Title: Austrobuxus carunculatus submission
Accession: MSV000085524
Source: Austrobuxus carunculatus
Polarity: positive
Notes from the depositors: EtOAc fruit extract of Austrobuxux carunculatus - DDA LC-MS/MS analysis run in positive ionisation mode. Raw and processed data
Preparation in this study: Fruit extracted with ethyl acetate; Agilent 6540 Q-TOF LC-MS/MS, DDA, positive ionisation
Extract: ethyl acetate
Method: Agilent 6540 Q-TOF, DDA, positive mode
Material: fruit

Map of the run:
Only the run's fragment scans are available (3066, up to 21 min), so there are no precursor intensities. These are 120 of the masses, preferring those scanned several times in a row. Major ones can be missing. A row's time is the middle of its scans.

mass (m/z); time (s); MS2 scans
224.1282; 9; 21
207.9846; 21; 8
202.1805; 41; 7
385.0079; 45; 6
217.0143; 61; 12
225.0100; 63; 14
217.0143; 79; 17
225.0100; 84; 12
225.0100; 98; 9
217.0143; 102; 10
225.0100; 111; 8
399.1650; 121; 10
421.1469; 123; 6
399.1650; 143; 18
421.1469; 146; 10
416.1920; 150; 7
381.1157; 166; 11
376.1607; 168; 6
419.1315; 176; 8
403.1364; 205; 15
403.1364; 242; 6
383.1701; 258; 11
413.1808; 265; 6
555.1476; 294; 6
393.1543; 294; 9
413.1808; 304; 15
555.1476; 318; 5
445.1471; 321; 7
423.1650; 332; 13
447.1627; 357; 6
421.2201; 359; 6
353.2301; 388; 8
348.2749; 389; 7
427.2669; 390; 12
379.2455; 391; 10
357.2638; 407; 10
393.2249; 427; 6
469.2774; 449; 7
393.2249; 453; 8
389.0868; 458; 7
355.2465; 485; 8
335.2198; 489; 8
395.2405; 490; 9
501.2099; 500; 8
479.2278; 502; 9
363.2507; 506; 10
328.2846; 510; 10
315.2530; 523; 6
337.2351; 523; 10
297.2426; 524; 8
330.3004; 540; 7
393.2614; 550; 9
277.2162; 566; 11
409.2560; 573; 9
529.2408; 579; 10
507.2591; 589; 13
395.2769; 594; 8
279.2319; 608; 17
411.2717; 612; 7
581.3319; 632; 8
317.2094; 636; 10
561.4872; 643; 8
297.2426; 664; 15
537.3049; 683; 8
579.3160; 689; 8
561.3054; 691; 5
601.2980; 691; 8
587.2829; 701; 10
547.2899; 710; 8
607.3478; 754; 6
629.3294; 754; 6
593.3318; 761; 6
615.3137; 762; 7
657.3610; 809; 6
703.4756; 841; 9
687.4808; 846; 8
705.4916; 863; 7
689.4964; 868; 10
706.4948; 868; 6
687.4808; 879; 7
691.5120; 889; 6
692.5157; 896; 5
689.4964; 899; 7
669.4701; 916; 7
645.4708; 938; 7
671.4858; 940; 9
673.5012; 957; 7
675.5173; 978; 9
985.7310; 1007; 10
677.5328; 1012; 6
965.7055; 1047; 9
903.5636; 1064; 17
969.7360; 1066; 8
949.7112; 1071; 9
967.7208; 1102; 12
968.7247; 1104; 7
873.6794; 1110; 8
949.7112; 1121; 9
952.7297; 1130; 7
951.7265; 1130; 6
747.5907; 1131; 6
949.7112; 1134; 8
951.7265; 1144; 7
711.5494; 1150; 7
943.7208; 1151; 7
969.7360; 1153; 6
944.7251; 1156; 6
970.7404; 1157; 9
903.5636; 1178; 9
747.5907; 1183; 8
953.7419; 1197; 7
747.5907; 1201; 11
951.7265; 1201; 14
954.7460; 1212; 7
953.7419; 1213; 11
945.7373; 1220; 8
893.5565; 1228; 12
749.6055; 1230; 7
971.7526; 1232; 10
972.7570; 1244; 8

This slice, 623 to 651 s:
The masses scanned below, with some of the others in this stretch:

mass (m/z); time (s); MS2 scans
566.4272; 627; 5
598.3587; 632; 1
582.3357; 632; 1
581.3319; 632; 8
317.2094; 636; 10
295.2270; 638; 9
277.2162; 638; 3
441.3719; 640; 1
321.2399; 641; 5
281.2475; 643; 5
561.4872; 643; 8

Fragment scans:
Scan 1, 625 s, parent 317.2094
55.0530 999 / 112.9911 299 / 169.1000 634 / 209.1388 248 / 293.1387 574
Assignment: The ion is C18H30NaO3+. This ion alone may not settle the call.

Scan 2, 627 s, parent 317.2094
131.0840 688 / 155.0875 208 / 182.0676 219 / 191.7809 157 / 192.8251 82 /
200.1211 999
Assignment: The ion is C18H30NaO3+. This ion alone may not settle the call. Much of the strong signal is not assigned to this ion.

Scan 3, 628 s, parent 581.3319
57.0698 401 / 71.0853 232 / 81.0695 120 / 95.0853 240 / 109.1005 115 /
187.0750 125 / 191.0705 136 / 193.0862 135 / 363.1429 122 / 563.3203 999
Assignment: The ion is C31H49O10+.
Assigned peaks: 57.0698 C4H9+ | 71.0853 C5H11+ | 81.0695 C6H9+ | 95.0853 C7H11+ | 109.1005 C8H13+ | 187.0750 C12H11O2+ | 191.0705 C11H11O3+ | 193.0862 C11H13O3+ | 363.1429 C19H23O7+ | 563.3203 C31H47O9+

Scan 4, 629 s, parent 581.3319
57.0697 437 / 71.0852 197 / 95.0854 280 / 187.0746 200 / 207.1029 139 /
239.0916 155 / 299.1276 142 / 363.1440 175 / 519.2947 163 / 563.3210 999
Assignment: The ion is C31H49O10+.
Assigned peaks: 57.0697 C4H9+ | 71.0852 C5H11+ | 95.0854 C7H11+ | 187.0746 C12H11O2+ | 239.0916 C12H15O5+ | 299.1276 C18H19O4+ | 363.1440 C19H23O7+ | 519.2947 C29H43O8+ | 563.3210 C31H47O9+

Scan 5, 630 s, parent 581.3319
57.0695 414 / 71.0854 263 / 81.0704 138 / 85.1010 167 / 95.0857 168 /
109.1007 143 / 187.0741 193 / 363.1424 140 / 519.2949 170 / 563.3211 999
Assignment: C31H49O10+; most likely C31H48O10 as [M+H]+. No structure assigned.
Assigned peaks: 57.0695 C4H9+ | 71.0854 C5H11+ | 81.0704 C6H9+ | 85.1010 C6H13+ | 95.0857 C7H11+ | 109.1007 C8H13+ | 187.0741 C12H11O2+ | 363.1424 C19H23O7+ | 519.2949 C29H43O8+ | 563.3211 C31H47O9+

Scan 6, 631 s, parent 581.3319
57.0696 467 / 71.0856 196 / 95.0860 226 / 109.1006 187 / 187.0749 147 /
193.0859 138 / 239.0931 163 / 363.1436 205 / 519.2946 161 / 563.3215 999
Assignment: C31H49O10+; most likely C31H48O10 as [M+H]+. No structure assigned.
Assigned peaks: 57.0696 C4H9+ | 71.0856 C5H11+ | 95.0860 C7H11+ | 109.1006 C8H13+ | 187.0749 C12H11O2+ | 193.0859 C11H13O3+ | 363.1436 C19H23O7+ | 519.2946 C29H43O8+ | 563.3215 C31H47O9+

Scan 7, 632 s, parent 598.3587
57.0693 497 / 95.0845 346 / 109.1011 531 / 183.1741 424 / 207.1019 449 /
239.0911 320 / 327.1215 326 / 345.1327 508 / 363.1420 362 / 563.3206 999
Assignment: Comes out with scan 5, and together they fit one molecule, C31H48O10, as [M+H]+ there and [M+NH4]+ here. So this ion is probably C31H52NO10+.
Assigned peaks: 57.0693 C4H9+ | 95.0845 C7H11+ | 109.1011 C8H13+ | 183.1741 C12H23O+ | 207.1019 C12H15O3+ | 239.0911 C12H15O5+ | 327.1215 C19H19O5+ | 563.3206 C31H47O9+

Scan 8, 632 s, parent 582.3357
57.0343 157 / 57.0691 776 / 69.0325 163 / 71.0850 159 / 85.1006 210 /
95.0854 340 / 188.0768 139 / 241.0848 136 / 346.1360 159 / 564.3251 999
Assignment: C31H49O10+; most likely C31H48O10 as [M+H]+. No structure assigned. The selected precursor is its M+1 isotope peak.

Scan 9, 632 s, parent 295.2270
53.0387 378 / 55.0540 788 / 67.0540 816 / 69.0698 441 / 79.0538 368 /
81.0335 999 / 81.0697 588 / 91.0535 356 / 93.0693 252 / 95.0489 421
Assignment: C18H31O3+; most likely C18H30O3 as [M+H]+. No structure assigned.
Assigned peaks: 53.0387 C4H5+ | 55.0540 C4H7+ | 67.0540 C5H7+ | 69.0698 C5H9+ | 79.0538 C6H7+ | 81.0335 C5H5O+ | 81.0697 C6H9+ | 91.0535 C7H7+ | 93.0693 C7H9+ | 95.0489 C6H7O+

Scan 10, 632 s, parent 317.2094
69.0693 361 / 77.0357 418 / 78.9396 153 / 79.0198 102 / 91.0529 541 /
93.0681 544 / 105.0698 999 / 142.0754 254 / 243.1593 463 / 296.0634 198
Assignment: The ion is C18H30NaO3+. This ion alone may not settle the call.
Assigned peaks: 69.0693 C5H9+ | 105.0698 C8H9+

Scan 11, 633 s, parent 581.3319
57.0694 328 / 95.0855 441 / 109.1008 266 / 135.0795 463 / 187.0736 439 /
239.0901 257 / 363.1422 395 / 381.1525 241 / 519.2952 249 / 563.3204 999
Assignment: C31H49O10+; most likely C31H48O10 as [M+H]+. No structure assigned.
Assigned peaks: 57.0694 C4H9+ | 95.0855 C7H11+ | 109.1008 C8H13+ | 135.0795 C9H11O+ | 363.1422 C19H23O7+ | 381.1525 C19H25O8+ | 519.2952 C29H43O8+ | 563.3204 C31H47O9+

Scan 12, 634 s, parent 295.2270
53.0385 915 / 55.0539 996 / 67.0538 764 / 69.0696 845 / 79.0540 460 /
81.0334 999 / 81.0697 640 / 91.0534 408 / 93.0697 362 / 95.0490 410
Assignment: C18H31O3+; most likely C18H30O3 as [M+H]+. No structure assigned.
Assigned peaks: 53.0385 C4H5+ | 55.0539 C4H7+ | 67.0538 C5H7+ | 69.0696 C5H9+ | 79.0540 C6H7+ | 81.0334 C5H5O+ | 81.0697 C6H9+ | 91.0534 C7H7+ | 93.0697 C7H9+ | 95.0490 C6H7O+

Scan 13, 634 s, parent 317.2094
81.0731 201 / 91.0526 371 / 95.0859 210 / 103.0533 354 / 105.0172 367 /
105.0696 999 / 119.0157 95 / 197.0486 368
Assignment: C18H30NaO3+; most likely C18H30O3 as [M+Na]+. No structure assigned. This ion alone may not settle the call.
Assigned peaks: 95.0859 C7H11+ | 103.0533 C8H7+ | 105.0696 C8H9+

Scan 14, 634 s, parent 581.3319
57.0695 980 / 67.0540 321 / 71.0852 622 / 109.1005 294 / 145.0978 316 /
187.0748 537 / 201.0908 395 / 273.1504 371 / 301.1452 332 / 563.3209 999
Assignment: C31H49O10+; most likely C31H48O10 as [M+H]+. No structure assigned. This scan alone may not settle the call.
Assigned peaks: 57.0695 C4H9+ | 67.0540 C5H7+ | 71.0852 C5H11+ | 109.1005 C8H13+ | 187.0748 C12H11O2+ | 201.0908 C13H13O2+ | 563.3209 C31H47O9+

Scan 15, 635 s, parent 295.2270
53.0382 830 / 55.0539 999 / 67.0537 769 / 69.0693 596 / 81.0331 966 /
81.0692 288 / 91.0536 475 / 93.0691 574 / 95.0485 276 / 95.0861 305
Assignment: C18H31O3+; most likely C18H30O3 as [M+H]+. No structure assigned.
Assigned peaks: 53.0382 C4H5+ | 55.0539 C4H7+ | 67.0537 C5H7+ | 69.0693 C5H9+ | 81.0331 C5H5O+ | 81.0692 C6H9+ | 91.0536 C7H7+ | 93.0691 C7H9+ | 95.0485 C6H7O+ | 95.0861 C7H11+

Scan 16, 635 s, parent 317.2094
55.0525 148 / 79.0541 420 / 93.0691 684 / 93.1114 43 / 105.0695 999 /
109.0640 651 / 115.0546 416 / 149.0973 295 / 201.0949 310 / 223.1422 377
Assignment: C18H30NaO3+; most likely C18H30O3 as [M+Na]+. No structure assigned. This ion alone may not settle the call.
Assigned peaks: 79.0541 C6H7+ | 93.0691 C7H9+ | 105.0695 C8H9+ | 109.0640 C7H9O+ | 115.0546 C9H7+

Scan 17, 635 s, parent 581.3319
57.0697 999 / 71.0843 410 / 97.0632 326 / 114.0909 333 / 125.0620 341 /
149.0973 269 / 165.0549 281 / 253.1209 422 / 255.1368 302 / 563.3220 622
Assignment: The ion is C31H49O10+. This scan alone may not settle the call.

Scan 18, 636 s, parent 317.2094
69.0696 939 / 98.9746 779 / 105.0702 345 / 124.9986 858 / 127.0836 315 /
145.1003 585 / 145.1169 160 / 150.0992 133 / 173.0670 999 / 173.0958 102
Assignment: The ion is C18H30NaO3+. This ion alone may not settle the call.

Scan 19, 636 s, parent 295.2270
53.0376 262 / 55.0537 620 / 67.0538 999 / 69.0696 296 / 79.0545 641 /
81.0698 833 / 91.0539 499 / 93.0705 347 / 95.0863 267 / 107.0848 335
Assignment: C18H31O3+; most likely C18H30O3 as [M+H]+. No structure assigned.
Assigned peaks: 53.0376 C4H5+ | 55.0537 C4H7+ | 67.0538 C5H7+ | 69.0696 C5H9+ | 79.0545 C6H7+ | 81.0698 C6H9+ | 91.0539 C7H7+ | 93.0705 C7H9+ | 95.0863 C7H11+ | 107.0848 C8H11+

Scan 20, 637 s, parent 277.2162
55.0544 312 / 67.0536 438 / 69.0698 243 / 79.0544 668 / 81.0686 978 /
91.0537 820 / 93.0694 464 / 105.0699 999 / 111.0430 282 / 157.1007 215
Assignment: The ion is C18H29O2+. Likely class: Fatty Acyls.
Assigned peaks: 55.0544 C4H7+ | 67.0536 C5H7+ | 69.0698 C5H9+ | 79.0544 C6H7+ | 91.0537 C7H7+ | 93.0694 C7H9+ | 105.0699 C8H9+ | 111.0430 C6H7O2+

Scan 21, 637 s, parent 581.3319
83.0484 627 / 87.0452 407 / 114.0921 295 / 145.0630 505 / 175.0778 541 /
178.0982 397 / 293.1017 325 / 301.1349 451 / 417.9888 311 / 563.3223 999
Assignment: The ion is C31H49O10+. This scan alone may not settle the call.

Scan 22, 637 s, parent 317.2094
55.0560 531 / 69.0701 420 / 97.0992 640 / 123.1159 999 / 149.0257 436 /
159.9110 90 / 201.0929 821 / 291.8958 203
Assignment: The ion is C18H30NaO3+. This ion alone may not settle the call. Much of the strong signal is not assigned to this ion.

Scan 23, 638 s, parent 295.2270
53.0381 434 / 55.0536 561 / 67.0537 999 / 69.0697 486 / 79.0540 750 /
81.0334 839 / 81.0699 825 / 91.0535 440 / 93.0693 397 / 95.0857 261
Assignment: C18H31O3+; most likely C18H30O3 as [M+H]+. No structure assigned.
Assigned peaks: 53.0381 C4H5+ | 55.0536 C4H7+ | 67.0537 C5H7+ | 69.0697 C5H9+ | 79.0540 C6H7+ | 81.0334 C5H5O+ | 81.0699 C6H9+ | 91.0535 C7H7+ | 93.0693 C7H9+ | 95.0857 C7H11+

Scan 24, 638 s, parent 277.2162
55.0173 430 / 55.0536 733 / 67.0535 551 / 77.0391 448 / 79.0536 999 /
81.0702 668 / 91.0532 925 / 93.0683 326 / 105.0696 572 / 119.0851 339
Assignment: The ion is C18H29O2+.
Assigned peaks: 55.0173 C3H3O+ | 55.0536 C4H7+ | 67.0535 C5H7+ | 77.0391 C6H5+ | 79.0536 C6H7+ | 81.0702 C6H9+ | 91.0532 C7H7+ | 105.0696 C8H9+ | 119.0851 C9H11+

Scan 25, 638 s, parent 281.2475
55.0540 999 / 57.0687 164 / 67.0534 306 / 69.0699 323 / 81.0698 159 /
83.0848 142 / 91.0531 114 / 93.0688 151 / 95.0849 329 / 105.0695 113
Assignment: The ion is C18H33O2+. Likely class: Fatty Acyls.
Assigned peaks: 55.0540 C4H7+ | 67.0534 C5H7+ | 69.0699 C5H9+ | 81.0698 C6H9+ | 83.0848 C6H11+ | 93.0688 C7H9+ | 95.0849 C7H11+ | 105.0695 C8H9+

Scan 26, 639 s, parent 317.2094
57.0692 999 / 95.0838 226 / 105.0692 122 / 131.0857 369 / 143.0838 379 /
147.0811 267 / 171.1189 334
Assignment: C18H30NaO3+; most likely C18H30O3 as [M+Na]+. No structure assigned. This ion alone may not settle the call.
Assigned peaks: 57.0692 C4H9+ | 105.0692 C8H9+ | 131.0857 C10H11+ | 147.0811 C10H11O+

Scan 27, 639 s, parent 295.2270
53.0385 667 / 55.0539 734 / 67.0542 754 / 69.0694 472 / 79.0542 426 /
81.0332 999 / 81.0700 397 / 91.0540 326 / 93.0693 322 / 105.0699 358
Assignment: C18H31O3+; most likely C18H30O3 as [M+H]+. No structure assigned.
Assigned peaks: 53.0385 C4H5+ | 55.0539 C4H7+ | 67.0542 C5H7+ | 69.0694 C5H9+ | 79.0542 C6H7+ | 81.0332 C5H5O+ | 81.0700 C6H9+ | 91.0540 C7H7+ | 93.0693 C7H9+ | 105.0699 C8H9+

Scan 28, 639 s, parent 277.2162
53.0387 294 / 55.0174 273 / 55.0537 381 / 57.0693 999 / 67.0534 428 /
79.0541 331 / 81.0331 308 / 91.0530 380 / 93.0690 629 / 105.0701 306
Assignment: The ion is C18H29O2+.
Assigned peaks: 53.0387 C4H5+ | 55.0174 C3H3O+ | 55.0537 C4H7+ | 57.0693 C4H9+ | 67.0534 C5H7+ | 79.0541 C6H7+ | 81.0331 C5H5O+ | 93.0690 C7H9+ | 105.0701 C8H9+

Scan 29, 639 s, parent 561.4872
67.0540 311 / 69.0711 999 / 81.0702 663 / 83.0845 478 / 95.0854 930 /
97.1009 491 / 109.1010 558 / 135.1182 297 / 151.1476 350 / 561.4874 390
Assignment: The ion is C36H65O4+.
Assigned peaks: 67.0540 C5H7+ | 81.0702 C6H9+ | 83.0845 C6H11+ | 95.0854 C7H11+ | 97.1009 C7H13+ | 109.1010 C8H13+ | 151.1476 C11H19+ | 561.4874 C36H65O4+ (precursor)

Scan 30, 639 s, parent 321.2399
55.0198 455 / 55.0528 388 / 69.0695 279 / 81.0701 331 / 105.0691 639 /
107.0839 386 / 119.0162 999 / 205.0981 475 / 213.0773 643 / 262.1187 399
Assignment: Low-mass fragments fit 81.0701 C6H9+, 69.0695 C5H9+.

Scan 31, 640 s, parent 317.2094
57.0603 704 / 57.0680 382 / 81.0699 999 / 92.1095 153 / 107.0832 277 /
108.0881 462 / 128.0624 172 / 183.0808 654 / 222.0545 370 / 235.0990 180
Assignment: The ion is C18H30NaO3+. This ion alone may not settle the call. Much of the strong signal is not assigned to this ion.

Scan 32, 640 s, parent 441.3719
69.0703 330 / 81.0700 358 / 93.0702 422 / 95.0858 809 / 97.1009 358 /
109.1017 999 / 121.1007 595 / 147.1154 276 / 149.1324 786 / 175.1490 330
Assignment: C30H49O2+; most likely C30H48O2 as [M+H]+. No structure assigned. Likely class: Prenol lipids.
Assigned peaks: 69.0703 C5H9+ | 81.0700 C6H9+ | 93.0702 C7H9+ | 95.0858 C7H11+ | 97.1009 C7H13+ | 109.1017 C8H13+ | 121.1007 C9H13+ | 149.1324 C11H17+
Chance of each structure for C30H48O2 [M+H]+: allobetulone, CC1(C)CCC23CCC4(C)C(CCC5C6(C)CCC(=O)C(C)(C)C6CCC54C)C2C1OC3 0.08 | Canophyllal, CC1C(=O)CCC2C1(C)CCC1C2(C)CCC2(C)C3CC(C)(C)CCC3(C=O)CCC12C 0.06 | other 0.86

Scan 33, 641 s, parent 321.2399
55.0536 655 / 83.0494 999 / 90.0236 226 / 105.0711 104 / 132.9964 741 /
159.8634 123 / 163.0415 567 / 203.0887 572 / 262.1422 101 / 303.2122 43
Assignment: Low-mass fragments fit 83.0494 C5H7O+, 55.0536 C4H7+.

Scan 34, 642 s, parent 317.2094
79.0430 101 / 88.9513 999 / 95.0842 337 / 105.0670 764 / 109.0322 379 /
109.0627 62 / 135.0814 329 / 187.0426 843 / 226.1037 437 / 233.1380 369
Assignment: The ion is C18H30NaO3+. This ion alone may not settle the call. Much of the strong signal is not assigned to this ion.

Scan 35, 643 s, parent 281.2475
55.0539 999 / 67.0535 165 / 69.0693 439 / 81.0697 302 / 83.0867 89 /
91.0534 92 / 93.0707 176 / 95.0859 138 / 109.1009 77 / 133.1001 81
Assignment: The ion is C18H33O2+. Likely class: Fatty Acyls.
Assigned peaks: 55.0539 C4H7+ | 67.0535 C5H7+ | 69.0693 C5H9+ | 81.0697 C6H9+ | 91.0534 C7H7+ | 93.0707 C7H9+ | 95.0859 C7H11+ | 109.1009 C8H13+ | 133.1001 C10H13+

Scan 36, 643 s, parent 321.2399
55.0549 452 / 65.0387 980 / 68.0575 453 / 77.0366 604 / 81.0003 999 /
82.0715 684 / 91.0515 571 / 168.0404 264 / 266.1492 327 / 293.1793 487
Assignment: Low-mass fragments fit 65.0387 C5H5+.

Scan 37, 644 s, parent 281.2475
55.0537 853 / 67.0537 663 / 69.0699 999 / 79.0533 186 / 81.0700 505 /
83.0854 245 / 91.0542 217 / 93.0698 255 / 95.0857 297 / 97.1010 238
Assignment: The ion is C18H33O2+. Likely class: Fatty Acyls.
Assigned peaks: 55.0537 C4H7+ | 67.0537 C5H7+ | 69.0699 C5H9+ | 79.0533 C6H7+ | 81.0700 C6H9+ | 83.0854 C6H11+ | 91.0542 C7H7+ | 93.0698 C7H9+ | 95.0857 C7H11+ | 97.1010 C7H13+

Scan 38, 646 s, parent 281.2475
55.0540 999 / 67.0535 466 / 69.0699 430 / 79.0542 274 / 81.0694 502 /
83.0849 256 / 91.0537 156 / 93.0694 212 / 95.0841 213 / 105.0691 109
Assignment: The ion is C18H33O2+. Likely class: Fatty Acyls.
Assigned peaks: 55.0540 C4H7+ | 67.0535 C5H7+ | 69.0699 C5H9+ | 79.0542 C6H7+ | 81.0694 C6H9+ | 83.0849 C6H11+ | 91.0537 C7H7+ | 93.0694 C7H9+ | 105.0691 C8H9+

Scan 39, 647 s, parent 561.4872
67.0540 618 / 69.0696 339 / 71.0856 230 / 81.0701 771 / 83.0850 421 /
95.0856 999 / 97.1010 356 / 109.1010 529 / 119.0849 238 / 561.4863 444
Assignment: The ion is C36H65O4+.
Assigned peaks: 67.0540 C5H7+ | 69.0696 C5H9+ | 71.0856 C5H11+ | 81.0701 C6H9+ | 83.0850 C6H11+ | 95.0856 C7H11+ | 97.1010 C7H13+ | 109.1010 C8H13+ | 119.0849 C9H11+ | 561.4863 C36H65O4+ (precursor)
Chance of each structure for C36H66O5 [M+H-H2O]+: CCCCCCC(O)CC=CCCCCCCCC(=O)OC(=O)CCCCCCCC=CCC(O)CCCCCC 0.04 | CCCCCC=CCC(CCCCCCCCC(=O)O)OC(CC=CCCCCC)CCCCCCCCC(=O)O 0.04 | CCCCCCC(CC=CCCCCCCCC(=O)O)OC(CC=CCCCCCCCC(=O)O)CCCCCC 0.04 | CCCCCCC(O)CC=CCCCCCCCC(=O)OC(CC=CCCCCCCCC(=O)O)CCCCCC 0.03 | other 0.85

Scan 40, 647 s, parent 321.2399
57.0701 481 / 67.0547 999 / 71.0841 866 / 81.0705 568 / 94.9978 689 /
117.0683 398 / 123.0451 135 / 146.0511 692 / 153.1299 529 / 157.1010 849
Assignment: Tentative composition C18H34NaO3+. This spectrum alone may not be enough to confirm it.

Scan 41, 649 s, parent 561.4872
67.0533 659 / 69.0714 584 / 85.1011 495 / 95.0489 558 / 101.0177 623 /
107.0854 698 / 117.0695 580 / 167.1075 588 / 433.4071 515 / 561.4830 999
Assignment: Low-mass fragments fit 117.0695 C9H9+, 107.0854 C8H11+, 95.0489 C6H7O+, 85.1011 C6H13+.

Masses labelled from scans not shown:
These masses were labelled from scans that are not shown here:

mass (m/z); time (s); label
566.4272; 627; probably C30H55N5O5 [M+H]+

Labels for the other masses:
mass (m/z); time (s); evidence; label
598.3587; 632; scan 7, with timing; probably [M+NH4]+ of the molecule that gives 581.3319 (C31H48O10)
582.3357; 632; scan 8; perhaps an isotope peak of C31H49O10+
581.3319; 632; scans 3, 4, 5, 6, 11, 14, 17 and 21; probably C31H48O10 [M+H]+
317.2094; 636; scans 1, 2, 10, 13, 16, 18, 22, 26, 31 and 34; probably C18H30O3 [M+Na]+
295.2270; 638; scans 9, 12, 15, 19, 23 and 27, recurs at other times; probably C18H30O3 [M+H]+ (perhaps background, or a peak's tail)
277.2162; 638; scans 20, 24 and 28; C18H29O2+
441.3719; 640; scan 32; probably C30H48O2 [M+H]+
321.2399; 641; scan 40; tentatively C18H34NaO3+
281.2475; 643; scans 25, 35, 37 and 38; C18H33O2+
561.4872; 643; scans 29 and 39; C36H65O4+

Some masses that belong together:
- At 632 s, 2 masses probably come from one molecule, C31H48O10: 581.3319 [M+H]+ and 598.3587 [M+NH4]+.